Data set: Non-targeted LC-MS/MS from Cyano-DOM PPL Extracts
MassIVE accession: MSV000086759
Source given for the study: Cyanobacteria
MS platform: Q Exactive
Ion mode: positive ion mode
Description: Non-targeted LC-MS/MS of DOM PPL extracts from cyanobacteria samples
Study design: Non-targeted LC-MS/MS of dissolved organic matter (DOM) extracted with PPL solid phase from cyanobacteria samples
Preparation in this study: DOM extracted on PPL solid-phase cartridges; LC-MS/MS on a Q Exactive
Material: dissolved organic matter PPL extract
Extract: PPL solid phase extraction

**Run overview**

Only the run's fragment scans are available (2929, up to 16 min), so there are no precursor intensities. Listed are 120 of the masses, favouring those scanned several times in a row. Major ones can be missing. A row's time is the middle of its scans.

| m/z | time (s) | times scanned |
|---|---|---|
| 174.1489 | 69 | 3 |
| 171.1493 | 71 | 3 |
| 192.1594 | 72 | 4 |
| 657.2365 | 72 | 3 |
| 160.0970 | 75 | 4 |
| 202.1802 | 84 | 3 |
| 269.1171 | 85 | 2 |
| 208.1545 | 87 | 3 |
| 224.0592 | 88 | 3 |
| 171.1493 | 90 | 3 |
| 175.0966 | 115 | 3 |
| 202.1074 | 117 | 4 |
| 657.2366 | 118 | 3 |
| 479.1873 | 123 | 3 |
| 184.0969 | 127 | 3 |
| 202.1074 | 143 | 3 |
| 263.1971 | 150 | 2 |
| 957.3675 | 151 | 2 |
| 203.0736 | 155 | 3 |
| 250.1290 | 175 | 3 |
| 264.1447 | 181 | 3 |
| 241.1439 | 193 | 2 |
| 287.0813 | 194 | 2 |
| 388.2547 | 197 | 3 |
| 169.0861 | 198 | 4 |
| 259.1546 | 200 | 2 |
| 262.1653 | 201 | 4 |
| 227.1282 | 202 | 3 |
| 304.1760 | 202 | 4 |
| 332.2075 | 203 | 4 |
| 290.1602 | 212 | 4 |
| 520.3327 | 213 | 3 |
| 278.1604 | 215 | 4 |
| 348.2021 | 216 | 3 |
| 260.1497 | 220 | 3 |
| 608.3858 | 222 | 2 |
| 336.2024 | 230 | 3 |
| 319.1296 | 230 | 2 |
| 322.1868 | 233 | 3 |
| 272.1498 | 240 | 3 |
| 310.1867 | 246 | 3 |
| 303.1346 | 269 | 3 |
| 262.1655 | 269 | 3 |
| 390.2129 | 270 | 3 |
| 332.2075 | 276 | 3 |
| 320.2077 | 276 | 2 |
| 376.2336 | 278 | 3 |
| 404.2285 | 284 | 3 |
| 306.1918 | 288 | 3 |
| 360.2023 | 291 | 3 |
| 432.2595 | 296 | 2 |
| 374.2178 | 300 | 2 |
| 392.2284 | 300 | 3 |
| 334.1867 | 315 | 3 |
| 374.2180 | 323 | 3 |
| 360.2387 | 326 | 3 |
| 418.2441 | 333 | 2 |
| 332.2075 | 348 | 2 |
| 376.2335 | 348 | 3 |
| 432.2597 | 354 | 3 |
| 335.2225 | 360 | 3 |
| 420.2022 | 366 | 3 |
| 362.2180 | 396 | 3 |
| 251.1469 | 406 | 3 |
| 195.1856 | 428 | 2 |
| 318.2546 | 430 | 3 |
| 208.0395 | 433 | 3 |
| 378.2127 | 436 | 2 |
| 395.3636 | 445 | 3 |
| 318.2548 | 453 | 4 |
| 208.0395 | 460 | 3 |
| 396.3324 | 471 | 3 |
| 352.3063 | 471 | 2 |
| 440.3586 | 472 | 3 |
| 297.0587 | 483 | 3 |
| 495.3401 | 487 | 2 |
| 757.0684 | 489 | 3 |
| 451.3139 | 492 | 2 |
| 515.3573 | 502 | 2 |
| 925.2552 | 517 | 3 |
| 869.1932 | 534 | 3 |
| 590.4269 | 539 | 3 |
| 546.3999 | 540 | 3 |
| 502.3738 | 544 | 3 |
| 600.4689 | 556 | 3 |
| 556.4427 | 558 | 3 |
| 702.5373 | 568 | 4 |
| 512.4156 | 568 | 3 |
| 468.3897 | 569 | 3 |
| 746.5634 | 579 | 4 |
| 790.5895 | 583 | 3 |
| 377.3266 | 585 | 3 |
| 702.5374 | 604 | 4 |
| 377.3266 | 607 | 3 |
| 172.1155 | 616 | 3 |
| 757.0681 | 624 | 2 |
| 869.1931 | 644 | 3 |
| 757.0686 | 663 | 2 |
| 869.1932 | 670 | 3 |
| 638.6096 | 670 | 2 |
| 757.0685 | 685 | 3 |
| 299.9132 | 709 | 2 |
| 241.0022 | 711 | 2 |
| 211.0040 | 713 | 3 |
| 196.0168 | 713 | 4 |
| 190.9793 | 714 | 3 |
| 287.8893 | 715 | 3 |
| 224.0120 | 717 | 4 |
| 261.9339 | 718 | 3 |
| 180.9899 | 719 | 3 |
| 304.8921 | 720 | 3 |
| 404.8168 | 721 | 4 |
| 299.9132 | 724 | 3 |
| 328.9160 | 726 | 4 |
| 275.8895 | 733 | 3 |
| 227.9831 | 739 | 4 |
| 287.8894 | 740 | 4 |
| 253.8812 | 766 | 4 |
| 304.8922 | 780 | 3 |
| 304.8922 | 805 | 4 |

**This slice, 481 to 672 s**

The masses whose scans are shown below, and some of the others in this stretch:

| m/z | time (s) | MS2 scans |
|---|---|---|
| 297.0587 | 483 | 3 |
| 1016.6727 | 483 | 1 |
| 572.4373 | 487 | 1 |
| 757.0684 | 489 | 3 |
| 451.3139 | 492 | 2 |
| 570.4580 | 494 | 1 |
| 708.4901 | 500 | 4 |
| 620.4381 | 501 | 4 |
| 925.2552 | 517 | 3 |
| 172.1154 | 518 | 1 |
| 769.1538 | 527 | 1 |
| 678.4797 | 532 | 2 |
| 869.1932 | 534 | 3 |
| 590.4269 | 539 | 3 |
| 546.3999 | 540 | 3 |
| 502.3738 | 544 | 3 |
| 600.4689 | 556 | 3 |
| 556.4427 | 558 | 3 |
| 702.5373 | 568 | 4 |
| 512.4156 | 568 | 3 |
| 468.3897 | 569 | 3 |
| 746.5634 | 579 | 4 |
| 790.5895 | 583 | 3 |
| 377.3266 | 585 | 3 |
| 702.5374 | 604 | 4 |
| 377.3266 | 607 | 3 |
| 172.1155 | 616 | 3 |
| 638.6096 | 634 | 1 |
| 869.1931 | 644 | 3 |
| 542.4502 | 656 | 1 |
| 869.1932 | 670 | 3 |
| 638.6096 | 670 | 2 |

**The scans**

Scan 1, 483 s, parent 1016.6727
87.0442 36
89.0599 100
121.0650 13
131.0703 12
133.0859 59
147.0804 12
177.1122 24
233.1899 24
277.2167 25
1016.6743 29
Likely formula C50H94O19 ([M+NH4]+, ion C50H98NO19+). Estimated probability 0.91.
Ranked candidates for C50H94O19 [M+NH4]+: 0.48 CC(C)(C)CC(C)(C)c1ccc(OCCOCCOCCOCCOCCOCCOCCOCCOCCOCCOCCOCCOCCOCCOCCOCCOCCOCCO)cc1 | 0.21 CCCCCCCCc1ccc(OCCOCCOCCOCCOCCOCCOCCOCCOCCOCCOCCOCCOCCOCCOCCOCCOCCOCCO)cc1 | 0.31 something else
Peak formulas, by exact mass: 87.0442 C4H7O2+ | 89.0599 C4H9O2+ | 121.0650 C8H9O+ | 131.0703 C6H11O3+ | 133.0859 C6H13O3+ | 147.0804 C10H11O+ | 177.1122 C8H17O4+ | 233.1899 C16H25O+ | 277.2167 C18H29O2+ | 1016.6743 C50H98NO19+ (precursor)

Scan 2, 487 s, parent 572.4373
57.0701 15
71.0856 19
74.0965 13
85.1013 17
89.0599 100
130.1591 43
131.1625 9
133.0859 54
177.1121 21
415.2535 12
The ion is C28H62NO10+. Estimated probability 1.00.
Peak formulas, by exact mass: 57.0701 C4H9+ | 71.0856 C5H11+ | 85.1013 C6H13+ | 89.0599 C4H9O2+ | 133.0859 C6H13O3+ | 177.1121 C8H17O4+ | 415.2535 C18H39O10+

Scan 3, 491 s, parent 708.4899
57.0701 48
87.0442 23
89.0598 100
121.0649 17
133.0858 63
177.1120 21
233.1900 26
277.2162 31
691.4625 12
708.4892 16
Likely formula C36H66O12 ([M+NH4]+, ion C36H70NO12+). Estimated probability 0.97.
Ranked candidates for C36H66O12 [M+NH4]+: 0.62 Octoxynol-11, CC(C)(C)CC(C)(C)c1ccc(OCCOCCOCCOCCOCCOCCOCCOCCOCCOCCOCCO)cc1 | 0.03 CCCCCCCCc1ccc(OCCOCCOCCOCCOCCOCCOCCOCCOCCOCCOCCO)cc1 | 0.35 something else
Peak formulas, by exact mass: 57.0701 C4H9+ | 87.0442 C4H7O2+ | 89.0598 C4H9O2+ | 121.0649 C8H9O+ | 133.0858 C6H13O3+ | 177.1120 C8H17O4+ | 233.1900 C16H25O+ | 277.2162 C18H29O2+ | 691.4625 C36H67O12+ (NH3 lost) | 708.4892 C36H70NO12+ (precursor)

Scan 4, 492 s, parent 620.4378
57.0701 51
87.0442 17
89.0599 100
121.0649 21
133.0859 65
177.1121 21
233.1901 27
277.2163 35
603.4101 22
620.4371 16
Level 3: related to the [M+NH4]+ ion of Nonoxynol-9, CCCCCCCCCc1ccc(OCCOCCOCCOCCOCCOCCOCCOCCOCCO)cc1, with -CH2 (-14.0157 Da). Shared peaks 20, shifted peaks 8. Formula C32H58O10, [M+NH4]+. Likely change: one CH2 fewer (demethylated form or lower homolog).
Peak formulas, by exact mass: 57.0701 C4H9+ | 87.0442 C4H7O2+ | 89.0599 C4H9O2+ | 121.0649 C8H9O+ | 133.0859 C6H13O3+ | 177.1121 C8H17O4+ | 233.1901 C16H25O+ | 277.2163 C18H29O2+ | 603.4101 C32H59O10+ (NH3 lost) | 620.4371 C32H62NO10+ (precursor)

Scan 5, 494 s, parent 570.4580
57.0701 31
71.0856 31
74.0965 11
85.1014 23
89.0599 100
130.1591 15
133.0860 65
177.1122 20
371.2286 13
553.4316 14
The ion is C29H64NO9+. Estimated probability 1.00.
Peak formulas, by exact mass: 57.0701 C4H9+ | 71.0856 C5H11+ | 85.1014 C6H13+ | 89.0599 C4H9O2+ | 133.0860 C6H13O3+ | 177.1122 C8H17O4+ | 371.2286 C16H35O9+ | 553.4316 C29H61O9+ (NH3 lost)

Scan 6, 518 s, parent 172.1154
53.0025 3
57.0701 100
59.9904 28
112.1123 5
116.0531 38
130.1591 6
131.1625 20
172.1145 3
Likely formula C9H17NS ([M+H]+, ion C9H18NS+). Estimated probability 0.97.
Ranked candidates for C9H17NS [M+H]+: 0.14 1-isothiocyanato-2,4,4-trimethylpentane, CC(CN=C=S)CC(C)(C)C | 0.07 CC(C)CCCCCN=C=S (in silico) | 0.05 1-isothiocyanatooctane, CCCCCCCCN=C=S | 0.74 something else
Peak formulas, by exact mass: 57.0701 C4H9+ | 59.9904 CH2NS+ | 112.1123 C7H14N+ (C2H4S lost) | 116.0531 C5H10NS+ (C4H8 lost) | 172.1145 C9H18NS+ (precursor)

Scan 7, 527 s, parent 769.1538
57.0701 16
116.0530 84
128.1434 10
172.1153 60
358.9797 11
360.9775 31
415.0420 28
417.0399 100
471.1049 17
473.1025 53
Small ions: 128.1434 C8H18N+, 57.0701 C4H9+.

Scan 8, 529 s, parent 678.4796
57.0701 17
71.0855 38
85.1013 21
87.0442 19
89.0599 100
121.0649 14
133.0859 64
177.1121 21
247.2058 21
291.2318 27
The ion is C35H68NO11+. Estimated probability 0.99.
Peak formulas, by exact mass: 57.0701 C4H9+ | 71.0855 C5H11+ | 85.1013 C6H13+ | 87.0442 C4H7O2+ | 89.0599 C4H9O2+ | 121.0649 C8H9O+ | 133.0859 C6H13O3+ | 177.1121 C8H17O4+ | 247.2058 C17H27O+ | 291.2318 C19H31O2+

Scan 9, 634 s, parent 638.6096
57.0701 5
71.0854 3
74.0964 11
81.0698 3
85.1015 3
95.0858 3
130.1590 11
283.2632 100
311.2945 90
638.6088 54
The ion is C40H80NO4+. Estimated probability 0.95.
Peak formulas, by exact mass: 57.0701 C4H9+ | 283.2632 C18H35O2+ | 311.2945 C20H39O2+ | 638.6088 C40H80NO4+ (precursor)

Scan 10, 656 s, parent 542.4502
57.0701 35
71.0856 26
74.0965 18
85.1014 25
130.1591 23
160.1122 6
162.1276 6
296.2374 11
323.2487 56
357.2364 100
Small ions: 162.1276 C11H16N+, 160.1122 C11H14N+, 130.1591 C8H20N+, 85.1014 C6H13+, 74.0965 C4H12N+, 71.0856 C5H11+, 57.0701 C4H9+.

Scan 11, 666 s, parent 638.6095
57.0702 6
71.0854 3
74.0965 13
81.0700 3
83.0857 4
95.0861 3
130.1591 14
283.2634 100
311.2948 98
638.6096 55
The ion is C40H80NO4+. Estimated probability 0.95.
Peak formulas, by exact mass: 57.0702 C4H9+ | 283.2634 C18H35O2+ | 311.2948 C20H39O2+ | 638.6096 C40H80NO4+ (precursor)

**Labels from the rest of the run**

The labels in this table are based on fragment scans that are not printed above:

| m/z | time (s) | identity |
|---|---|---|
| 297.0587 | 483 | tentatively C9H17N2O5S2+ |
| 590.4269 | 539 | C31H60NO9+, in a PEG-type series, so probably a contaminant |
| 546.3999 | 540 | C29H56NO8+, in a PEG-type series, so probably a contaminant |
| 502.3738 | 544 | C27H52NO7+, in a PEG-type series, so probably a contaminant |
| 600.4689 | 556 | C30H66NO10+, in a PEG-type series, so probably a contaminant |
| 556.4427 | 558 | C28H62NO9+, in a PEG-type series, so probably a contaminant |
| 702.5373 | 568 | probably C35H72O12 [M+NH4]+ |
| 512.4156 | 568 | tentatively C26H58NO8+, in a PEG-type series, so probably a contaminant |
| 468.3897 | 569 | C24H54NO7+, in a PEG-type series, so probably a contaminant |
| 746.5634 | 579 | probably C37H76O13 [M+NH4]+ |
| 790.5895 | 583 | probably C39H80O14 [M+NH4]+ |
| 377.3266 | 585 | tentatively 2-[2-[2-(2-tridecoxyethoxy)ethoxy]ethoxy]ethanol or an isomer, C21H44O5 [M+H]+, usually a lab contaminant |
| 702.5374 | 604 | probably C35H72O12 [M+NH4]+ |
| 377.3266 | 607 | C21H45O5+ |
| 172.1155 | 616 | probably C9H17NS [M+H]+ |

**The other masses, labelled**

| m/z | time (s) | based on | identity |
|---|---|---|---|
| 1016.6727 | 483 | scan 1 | probably C50H94O19 [M+NH4]+ |
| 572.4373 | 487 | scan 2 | C28H62NO10+, in a PEG-type series, so probably a contaminant |
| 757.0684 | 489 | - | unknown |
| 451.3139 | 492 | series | probably an ethoxylated polymer, one of a series with steps of C2H4O |
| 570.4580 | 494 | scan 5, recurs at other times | C29H64NO9+ (perhaps background, or a peak's tail) |
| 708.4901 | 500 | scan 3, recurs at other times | probably C36H66O12 [M+NH4]+ (perhaps background, or a peak's tail) |
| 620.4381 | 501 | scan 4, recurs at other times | probably C32H58O10 [M+NH4]+ (perhaps background, or a peak's tail) |
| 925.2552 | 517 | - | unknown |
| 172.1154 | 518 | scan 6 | probably C9H17NS [M+H]+ |
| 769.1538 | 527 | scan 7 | unknown |
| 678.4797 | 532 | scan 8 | C35H68NO11+, in a PEG-type series, so probably a contaminant |
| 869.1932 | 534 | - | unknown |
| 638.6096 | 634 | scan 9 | C40H80NO4+ |
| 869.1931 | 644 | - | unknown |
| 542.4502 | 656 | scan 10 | unknown |
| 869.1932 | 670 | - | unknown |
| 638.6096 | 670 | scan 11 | C40H80NO4+ |